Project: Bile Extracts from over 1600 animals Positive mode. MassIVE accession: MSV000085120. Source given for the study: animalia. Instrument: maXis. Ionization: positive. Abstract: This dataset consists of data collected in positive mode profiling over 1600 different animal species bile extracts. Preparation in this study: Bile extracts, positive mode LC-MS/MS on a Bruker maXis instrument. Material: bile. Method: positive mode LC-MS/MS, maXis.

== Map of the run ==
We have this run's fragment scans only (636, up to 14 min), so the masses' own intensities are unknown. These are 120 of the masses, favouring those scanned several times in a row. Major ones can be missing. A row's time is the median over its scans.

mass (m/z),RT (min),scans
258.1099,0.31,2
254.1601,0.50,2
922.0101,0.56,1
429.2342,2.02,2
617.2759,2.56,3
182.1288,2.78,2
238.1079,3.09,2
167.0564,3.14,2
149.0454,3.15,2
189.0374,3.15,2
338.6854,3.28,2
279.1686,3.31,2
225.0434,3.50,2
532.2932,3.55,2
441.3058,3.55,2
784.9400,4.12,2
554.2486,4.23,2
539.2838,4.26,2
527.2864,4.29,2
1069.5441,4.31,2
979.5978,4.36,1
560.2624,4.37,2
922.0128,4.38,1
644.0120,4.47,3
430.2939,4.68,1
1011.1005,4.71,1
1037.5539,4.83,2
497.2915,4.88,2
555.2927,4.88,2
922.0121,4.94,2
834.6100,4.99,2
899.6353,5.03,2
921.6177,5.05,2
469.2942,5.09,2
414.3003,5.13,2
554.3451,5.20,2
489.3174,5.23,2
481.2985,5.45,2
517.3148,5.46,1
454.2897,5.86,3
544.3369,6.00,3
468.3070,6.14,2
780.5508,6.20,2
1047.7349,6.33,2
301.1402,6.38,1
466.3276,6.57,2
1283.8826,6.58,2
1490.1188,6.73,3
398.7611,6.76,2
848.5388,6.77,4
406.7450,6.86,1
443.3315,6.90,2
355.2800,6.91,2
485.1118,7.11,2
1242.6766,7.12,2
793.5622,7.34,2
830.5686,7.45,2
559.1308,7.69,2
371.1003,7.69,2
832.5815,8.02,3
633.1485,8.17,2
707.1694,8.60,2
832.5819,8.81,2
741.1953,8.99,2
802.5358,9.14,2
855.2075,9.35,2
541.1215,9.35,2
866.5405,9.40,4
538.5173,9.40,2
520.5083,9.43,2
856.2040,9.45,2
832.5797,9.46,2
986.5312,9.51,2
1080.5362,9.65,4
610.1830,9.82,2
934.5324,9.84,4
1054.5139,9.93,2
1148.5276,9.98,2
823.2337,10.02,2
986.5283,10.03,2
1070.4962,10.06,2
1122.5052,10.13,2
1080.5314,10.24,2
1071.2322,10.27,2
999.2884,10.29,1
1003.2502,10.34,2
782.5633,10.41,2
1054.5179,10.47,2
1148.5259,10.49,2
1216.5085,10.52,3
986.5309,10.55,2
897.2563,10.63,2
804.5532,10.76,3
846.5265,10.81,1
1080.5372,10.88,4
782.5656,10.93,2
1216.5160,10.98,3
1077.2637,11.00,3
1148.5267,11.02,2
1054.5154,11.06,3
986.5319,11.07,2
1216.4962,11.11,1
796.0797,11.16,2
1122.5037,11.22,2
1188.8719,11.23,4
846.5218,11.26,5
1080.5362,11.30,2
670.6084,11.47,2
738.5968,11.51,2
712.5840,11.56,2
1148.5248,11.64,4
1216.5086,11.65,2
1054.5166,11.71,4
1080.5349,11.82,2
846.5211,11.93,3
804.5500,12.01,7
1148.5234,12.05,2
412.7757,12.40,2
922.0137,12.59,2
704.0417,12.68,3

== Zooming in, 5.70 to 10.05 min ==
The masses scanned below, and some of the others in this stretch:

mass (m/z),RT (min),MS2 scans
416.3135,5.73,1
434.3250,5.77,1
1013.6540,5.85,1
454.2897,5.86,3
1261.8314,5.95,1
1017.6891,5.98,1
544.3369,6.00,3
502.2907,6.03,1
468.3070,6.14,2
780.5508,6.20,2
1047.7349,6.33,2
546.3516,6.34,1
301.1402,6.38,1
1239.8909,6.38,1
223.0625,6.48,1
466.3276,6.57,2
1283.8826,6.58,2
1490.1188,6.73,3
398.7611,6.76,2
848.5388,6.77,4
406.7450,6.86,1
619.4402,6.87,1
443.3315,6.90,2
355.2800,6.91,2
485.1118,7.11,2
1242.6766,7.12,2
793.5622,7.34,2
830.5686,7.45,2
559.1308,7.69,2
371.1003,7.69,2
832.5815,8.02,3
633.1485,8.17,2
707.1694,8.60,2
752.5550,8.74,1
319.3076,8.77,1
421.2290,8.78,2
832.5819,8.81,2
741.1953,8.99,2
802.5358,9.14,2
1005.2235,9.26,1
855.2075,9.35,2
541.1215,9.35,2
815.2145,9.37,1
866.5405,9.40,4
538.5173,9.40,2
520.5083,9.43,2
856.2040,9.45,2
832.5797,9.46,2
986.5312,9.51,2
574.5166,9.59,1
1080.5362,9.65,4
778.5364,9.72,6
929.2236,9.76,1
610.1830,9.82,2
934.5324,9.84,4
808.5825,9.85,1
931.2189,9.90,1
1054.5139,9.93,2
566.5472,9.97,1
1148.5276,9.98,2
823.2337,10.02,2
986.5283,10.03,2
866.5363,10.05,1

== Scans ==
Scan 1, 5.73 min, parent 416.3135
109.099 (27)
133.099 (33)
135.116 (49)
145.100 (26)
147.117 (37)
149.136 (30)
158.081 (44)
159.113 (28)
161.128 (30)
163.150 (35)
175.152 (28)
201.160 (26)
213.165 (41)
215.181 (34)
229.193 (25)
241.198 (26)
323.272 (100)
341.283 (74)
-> Ion formula C26H42NO3+; adduct and structure open. (p = 0.99).
Annotated peaks:
  133.099: C10H13+
  135.116: C10H15+
  145.100: C11H13+
  147.117: C11H15+
  158.081: C7H12NO3+
  213.165: C16H21+
  215.181: C16H23+
  229.193: C17H25+ (C9H17NO3 lost)
  323.272: C24H35+ (C2H7NO3 lost)
  341.283: C24H37O+ (C2H5NO2 lost)

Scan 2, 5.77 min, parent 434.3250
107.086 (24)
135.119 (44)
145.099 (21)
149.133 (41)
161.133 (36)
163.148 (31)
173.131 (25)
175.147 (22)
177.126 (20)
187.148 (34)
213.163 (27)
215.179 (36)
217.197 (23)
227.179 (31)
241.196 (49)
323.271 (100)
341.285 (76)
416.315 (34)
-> Formula C26H43NO4, ion [M+H]+. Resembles Glycolithocholic acid (CC(CCC(=O)NCC(=O)O)C1CCC2C3CCC4CC(O)CCC4(C)C3CCC12C) but not peak for peak; possibly an isomer.
Annotated peaks:
  107.086: C8H11+
  149.133: C11H17+
  161.133: C12H17+
  163.148: C12H19+
  173.131: C13H17+
  175.147: C13H19+
  187.148: C14H19+
  213.163: C16H21+
  215.179: C16H23+
  227.179: C17H23+
  241.196: C18H25+ (C8H19NO4 lost)
  323.271: C24H35+
  341.285: C24H37O+ (C2H7NO3 lost)
  416.315: C26H42NO3+ (H2O lost)

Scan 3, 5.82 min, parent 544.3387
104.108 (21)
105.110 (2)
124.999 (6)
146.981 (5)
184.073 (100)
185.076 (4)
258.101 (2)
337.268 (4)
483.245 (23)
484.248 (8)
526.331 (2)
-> Probably LPC 20:4, C28H50NO7P, as [M+H]+. (p = 0.73).
Annotated peaks:
  104.108: C5H14NO+
  124.999: C2H6O4P+
  184.073: C5H15NO4P+

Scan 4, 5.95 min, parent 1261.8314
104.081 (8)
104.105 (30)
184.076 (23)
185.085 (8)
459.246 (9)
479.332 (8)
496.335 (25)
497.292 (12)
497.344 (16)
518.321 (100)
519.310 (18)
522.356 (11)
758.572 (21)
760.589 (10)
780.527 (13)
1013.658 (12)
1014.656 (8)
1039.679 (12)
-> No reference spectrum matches. No confident formula. By mass alone: 104.105 C5H14NO+, 104.081 C3H10N3O+. Possible markers: 104.105 (choline).

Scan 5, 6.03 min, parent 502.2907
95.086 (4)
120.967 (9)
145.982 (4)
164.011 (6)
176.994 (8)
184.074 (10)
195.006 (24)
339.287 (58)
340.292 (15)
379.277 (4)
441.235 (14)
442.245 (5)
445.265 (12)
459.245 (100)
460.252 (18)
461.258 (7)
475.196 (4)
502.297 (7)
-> Tentative: LPE 18:1 (C23H46NO7P, [M+Na]+). The chain is known only by its carbons and double bonds. Compound class: lysophosphatidylethanolamine.
Annotated peaks:
  95.086: C7H11+
  120.967: C2H2O4P+
  441.235: C21H39NaO6P+ (C2H7NO lost)
  459.245: C21H41NaO7P+ (C2H5N lost)

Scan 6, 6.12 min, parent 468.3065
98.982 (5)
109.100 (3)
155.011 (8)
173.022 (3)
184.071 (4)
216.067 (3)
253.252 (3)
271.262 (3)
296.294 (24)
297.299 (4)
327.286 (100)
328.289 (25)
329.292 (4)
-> Fragments are those of a lysophosphatidylethanolamine. Mass fits LPE 17:0, C22H46NO7P, as [M+H]+.
Annotated peaks:
  98.982: H4O4P+
  296.294: C19H38NO+ (C3H9O6P lost)
  327.286: C20H39O3+ (C2H8NO4P lost)

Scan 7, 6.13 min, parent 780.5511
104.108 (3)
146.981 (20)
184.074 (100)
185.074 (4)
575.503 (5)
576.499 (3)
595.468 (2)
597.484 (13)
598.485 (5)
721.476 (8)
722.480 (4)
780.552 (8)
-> Tentative composition C42H80NNaO8P+. (p = 0.62). Class: Glycerophospholipids.
Annotated peaks:
  721.476: C39H71NaO8P+ (C3H9N lost)

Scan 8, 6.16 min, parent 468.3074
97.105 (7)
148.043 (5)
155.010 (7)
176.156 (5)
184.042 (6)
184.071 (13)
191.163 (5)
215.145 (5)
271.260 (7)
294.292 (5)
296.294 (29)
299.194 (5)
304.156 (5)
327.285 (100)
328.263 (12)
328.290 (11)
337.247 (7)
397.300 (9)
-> Ion formula C22H47NO7P+; adduct and structure open.

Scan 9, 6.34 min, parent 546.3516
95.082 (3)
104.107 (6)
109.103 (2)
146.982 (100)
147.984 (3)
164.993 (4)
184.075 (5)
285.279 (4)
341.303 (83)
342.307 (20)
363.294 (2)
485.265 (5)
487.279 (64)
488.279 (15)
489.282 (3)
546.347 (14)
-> Probably LPC 18:0, C26H54NO7P, as [M+Na]+. (p = 0.77).
Annotated peaks:
  104.107: C5H14NO+
  184.075: C12H10NO+
  285.279: C18H37O2+
  341.303: C21H41O3+
  487.279: C23H45NaO7P+ (C3H9N lost)
  546.347: C26H54NNaO7P+ precursor

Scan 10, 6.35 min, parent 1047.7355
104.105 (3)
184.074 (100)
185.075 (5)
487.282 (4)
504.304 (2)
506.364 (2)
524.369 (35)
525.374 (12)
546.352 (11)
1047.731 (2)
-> Elutes with scan 9, and the two masses fit one molecule, C26H54NO7P, as [M+Na]+ there and [2M+H]+ here. The ion is then C52H109N2O14P2+.

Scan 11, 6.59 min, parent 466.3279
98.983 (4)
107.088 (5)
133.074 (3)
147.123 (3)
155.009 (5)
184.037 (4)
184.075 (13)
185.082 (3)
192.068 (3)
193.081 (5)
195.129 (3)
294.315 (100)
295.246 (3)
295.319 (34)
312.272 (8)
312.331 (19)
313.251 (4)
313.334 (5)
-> Likely formula C23H48NO6P ([M+H]+, ion C23H49NO6P+). (p = 0.94). Class: Glycerophospholipids.
Annotated peaks:
  155.009: C3H8O5P+
  184.037: C4H11NO5P+
  294.315: C20H40N+ (C3H9O6P lost)
  313.251: C22H33O+

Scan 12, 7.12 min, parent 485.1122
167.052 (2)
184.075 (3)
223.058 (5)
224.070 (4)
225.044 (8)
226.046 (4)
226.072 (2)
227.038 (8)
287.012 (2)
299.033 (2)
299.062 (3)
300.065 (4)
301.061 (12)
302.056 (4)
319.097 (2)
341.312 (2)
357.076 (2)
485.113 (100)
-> Tentative composition C23H21F3N2NaO3S+. This ion alone may not settle the call. (p = 0.57)

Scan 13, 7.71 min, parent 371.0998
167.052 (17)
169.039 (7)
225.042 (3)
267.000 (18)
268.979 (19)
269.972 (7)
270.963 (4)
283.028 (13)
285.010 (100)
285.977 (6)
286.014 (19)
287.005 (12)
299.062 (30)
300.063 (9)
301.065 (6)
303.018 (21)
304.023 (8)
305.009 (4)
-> Reads as siloxane background ion. (p = 0.95)

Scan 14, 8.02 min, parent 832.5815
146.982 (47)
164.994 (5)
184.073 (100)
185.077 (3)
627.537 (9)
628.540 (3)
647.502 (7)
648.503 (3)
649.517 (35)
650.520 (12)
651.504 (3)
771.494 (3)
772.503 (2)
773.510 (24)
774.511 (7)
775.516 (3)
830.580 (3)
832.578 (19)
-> Tentative composition C46H84NNaO8P+. (p = 0.61). Class: Glycerophospholipids.
Annotated peaks:
  773.510: C43H75NaO8P+ (C3H9N lost)
  832.578: C46H84NNaO8P+ precursor

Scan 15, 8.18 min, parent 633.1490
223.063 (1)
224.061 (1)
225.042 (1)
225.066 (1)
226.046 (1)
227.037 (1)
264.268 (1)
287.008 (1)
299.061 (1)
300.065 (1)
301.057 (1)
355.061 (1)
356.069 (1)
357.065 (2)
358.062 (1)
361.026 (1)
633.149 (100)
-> Reads as siloxane background ion. (p = 0.95)

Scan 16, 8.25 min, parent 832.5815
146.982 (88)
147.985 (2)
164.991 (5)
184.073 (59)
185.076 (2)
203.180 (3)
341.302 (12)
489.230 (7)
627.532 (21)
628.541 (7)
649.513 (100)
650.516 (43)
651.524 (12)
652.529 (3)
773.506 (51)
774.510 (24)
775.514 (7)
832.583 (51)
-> Tentative composition C46H84NNaO8P+. (p = 0.61).
Annotated peaks:
  164.991: C2H7NaO5P+
  341.302: C21H41O3+
  773.506: C43H75NaO8P+ (C3H9N lost)
  832.583: C46H84NNaO8P+ precursor

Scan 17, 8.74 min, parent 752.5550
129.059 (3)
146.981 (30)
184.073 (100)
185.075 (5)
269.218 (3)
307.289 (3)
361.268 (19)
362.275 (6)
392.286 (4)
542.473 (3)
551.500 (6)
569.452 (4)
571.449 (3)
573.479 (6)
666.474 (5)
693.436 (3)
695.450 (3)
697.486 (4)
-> Ion formula C43H79NO7P+; adduct and structure open. (p = 0.93).
Annotated peaks:
  184.073: C5H15NO4P+

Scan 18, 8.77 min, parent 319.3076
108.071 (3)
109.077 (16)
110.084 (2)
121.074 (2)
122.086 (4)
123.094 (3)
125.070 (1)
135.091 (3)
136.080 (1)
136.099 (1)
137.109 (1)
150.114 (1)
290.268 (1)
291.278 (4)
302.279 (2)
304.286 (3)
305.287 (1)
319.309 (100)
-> Ion formula C21H39N2+; adduct and structure open. (p = 0.99).
Annotated peaks:
  109.077: C6H9N2+
  121.074: C7H9N2+ (C14H30 lost)
  135.091: C8H11N2+ (C13H28 lost)
  137.109: C8H13N2+ (C13H26 lost)
  291.278: C19H35N2+ (C2H4 lost)
  319.309: C21H39N2+ precursor

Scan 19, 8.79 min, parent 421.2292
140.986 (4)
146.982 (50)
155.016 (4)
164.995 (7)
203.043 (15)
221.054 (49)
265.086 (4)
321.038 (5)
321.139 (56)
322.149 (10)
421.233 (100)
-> Likely formula C18H39O7P ([M+Na]+, ion C18H39NaO7P+). (p = 0.98).
Annotated peaks:
  203.043: C6H13NaO4P+
  221.054: C6H15NaO5P+
  421.233: C18H39NaO7P+ precursor

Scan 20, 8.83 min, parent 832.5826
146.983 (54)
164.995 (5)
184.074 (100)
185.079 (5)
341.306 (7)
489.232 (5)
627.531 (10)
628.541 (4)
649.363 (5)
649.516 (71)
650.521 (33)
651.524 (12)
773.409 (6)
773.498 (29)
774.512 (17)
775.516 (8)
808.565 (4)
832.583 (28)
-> Tentative composition C46H84NNaO8P+. (p = 0.61). Class: Glycerophospholipids.
Annotated peaks:
  341.306: C21H41O3+
  832.583: C46H84NNaO8P+ precursor

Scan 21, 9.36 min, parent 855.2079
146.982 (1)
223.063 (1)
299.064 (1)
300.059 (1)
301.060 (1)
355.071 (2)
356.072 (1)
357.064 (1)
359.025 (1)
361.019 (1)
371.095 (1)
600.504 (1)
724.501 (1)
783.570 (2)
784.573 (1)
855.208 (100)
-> Reads as siloxane background ion. This scan alone may not settle the call. (p = 0.93)

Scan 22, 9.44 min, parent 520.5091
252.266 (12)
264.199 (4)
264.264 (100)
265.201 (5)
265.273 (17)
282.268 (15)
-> Tentative composition C34H66NO2+. This ion alone may not settle the call. Much of the strong signal is not assigned to this ion.

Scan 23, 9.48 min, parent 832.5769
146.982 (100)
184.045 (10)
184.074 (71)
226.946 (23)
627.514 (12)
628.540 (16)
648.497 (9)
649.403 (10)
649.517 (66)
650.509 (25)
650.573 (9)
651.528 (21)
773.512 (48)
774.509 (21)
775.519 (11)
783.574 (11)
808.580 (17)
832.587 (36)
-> Tentative composition C48H83NO8P+. (p = 0.75). Class: Glycerophospholipids. This scan alone may not settle the call.
Annotated peaks:
  773.512: C45H74O8P+ (C3H9N lost)
  774.509: C44H73NO8P+ (C4H10 lost)
  832.587: C48H83NO8P+ precursor

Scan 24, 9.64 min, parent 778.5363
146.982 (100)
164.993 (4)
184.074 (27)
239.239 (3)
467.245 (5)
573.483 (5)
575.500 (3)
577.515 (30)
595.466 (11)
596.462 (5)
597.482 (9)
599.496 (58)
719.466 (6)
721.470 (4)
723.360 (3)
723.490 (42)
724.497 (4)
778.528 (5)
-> Tentative composition C42H78NNaO8P+. (p = 0.59).
Annotated peaks:
  719.466: C39H69NaO8P+ (C3H9N lost)
  721.470: C39H71NaO8P+ (C3H7N lost)
  778.528: C42H78NNaO8P+ precursor

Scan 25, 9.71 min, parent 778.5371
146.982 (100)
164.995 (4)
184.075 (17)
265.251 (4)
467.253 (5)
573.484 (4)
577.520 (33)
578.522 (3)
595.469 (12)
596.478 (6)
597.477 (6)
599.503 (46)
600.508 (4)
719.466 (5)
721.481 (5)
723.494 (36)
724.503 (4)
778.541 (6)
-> Tentative composition C44H77NO8P+. This spectrum alone may not be enough to confirm it. (p = 0.61).
Annotated peaks:
  164.995: C4H6O5P+
  265.251: C18H33O+
  467.253: C25H40O6P+
  577.520: C37H69O4+
  599.503: C39H67O4+ (C5H10NO4P lost)
  719.466: C41H68O8P+ (C3H9N lost)
  721.481: C41H70O8P+ (C3H7N lost)
  723.494: C41H72O8P+ (C3H5N lost)
  778.541: C44H77NO8P+ precursor

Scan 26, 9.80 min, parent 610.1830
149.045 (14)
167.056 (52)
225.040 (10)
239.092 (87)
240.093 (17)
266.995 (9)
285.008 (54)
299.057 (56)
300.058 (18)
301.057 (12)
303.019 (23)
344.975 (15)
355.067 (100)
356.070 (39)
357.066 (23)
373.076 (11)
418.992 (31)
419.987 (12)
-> Reads as siloxane background ion. (p = 0.95)

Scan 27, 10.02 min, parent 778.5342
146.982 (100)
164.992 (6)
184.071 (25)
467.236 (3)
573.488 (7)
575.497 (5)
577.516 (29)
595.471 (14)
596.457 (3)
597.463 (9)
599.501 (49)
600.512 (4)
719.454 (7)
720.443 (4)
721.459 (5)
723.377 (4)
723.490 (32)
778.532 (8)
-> Tentative composition C44H77NO8P+. This spectrum alone may not be enough to confirm it. (p = 0.64).
Annotated peaks:
  573.488: C37H65O4+
  599.501: C39H67O4+ (C5H10NO4P lost)
  723.490: C41H72O8P+ (C3H5N lost)
  778.532: C44H77NO8P+ precursor

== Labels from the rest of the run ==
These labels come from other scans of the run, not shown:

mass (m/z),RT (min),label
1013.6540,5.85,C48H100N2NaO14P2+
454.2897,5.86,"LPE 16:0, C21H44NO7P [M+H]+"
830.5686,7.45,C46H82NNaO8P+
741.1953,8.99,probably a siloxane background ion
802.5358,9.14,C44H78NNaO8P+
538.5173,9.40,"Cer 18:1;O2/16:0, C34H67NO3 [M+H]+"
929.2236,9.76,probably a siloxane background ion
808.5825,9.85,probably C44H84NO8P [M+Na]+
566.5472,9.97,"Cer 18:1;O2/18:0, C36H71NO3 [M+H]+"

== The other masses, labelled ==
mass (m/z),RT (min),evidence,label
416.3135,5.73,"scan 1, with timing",probably [M+H-H2O]+ of the molecule that gives 434.3250 (tentatively Glycolithocholic acid or an isomer)
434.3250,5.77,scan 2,"tentatively Glycolithocholic acid or an isomer, C26H43NO4 [M+H]+"
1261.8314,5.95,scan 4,unknown
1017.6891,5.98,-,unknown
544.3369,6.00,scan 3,"likely LPC 20:4, C28H50NO7P [M+H]+"
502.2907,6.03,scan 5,"tentatively LPE 18:1 or an isomer, C23H46NO7P [M+Na]+"
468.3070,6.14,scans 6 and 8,"LPE 17:0, C22H46NO7P [M+H]+"
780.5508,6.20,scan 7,tentatively C42H80NNaO8P+
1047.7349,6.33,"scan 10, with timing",probably [2M+H]+ of the molecule that gives 546.3516 (likely LPC 18:0)
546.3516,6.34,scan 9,"likely LPC 18:0, C26H54NO7P [M+Na]+"
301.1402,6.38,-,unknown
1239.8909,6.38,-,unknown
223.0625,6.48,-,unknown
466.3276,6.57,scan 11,probably C23H48NO6P [M+H]+
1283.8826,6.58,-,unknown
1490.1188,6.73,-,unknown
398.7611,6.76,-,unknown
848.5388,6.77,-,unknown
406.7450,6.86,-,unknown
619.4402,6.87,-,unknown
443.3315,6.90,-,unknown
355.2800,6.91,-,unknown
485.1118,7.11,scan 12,tentatively C23H21F3N2NaO3S+
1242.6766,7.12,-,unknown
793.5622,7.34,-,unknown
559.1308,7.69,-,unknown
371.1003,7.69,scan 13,probably a siloxane background ion
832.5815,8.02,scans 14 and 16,tentatively C46H84NNaO8P+
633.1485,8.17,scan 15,probably a siloxane background ion
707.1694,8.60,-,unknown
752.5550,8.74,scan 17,C43H79NO7P+
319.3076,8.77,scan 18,C21H39N2+
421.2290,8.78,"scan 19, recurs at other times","probably C18H39O7P [M+Na]+ (perhaps background, or a peak's tail)"
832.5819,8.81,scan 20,tentatively C46H84NNaO8P+
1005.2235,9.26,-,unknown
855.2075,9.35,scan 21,probably a siloxane background ion
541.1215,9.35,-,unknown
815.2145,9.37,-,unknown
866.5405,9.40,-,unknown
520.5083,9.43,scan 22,tentatively C34H66NO2+ (the spectrum may be mixed)
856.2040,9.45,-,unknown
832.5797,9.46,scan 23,tentatively C48H83NO8P+
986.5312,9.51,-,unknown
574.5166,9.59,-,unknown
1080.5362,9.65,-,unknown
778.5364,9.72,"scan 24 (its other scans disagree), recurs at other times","tentatively C42H78NNaO8P+ (perhaps background, or a peak's tail)"
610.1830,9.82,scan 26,probably a siloxane background ion
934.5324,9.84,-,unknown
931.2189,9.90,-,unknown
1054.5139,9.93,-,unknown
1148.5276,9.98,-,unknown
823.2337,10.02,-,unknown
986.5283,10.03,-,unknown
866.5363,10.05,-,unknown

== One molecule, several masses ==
- At 5.77 min, 2 masses probably come from one molecule, tentatively Glycolithocholic acid or an isomer (C26H43NO4): 434.3250 [M+H]+ and 416.3135 [M+H-H2O]+.
- At 6.34 min, 2 masses probably come from one molecule, likely LPC 18:0 (C26H54NO7P): 546.3516 [M+Na]+ and 1047.7349 [2M+H]+.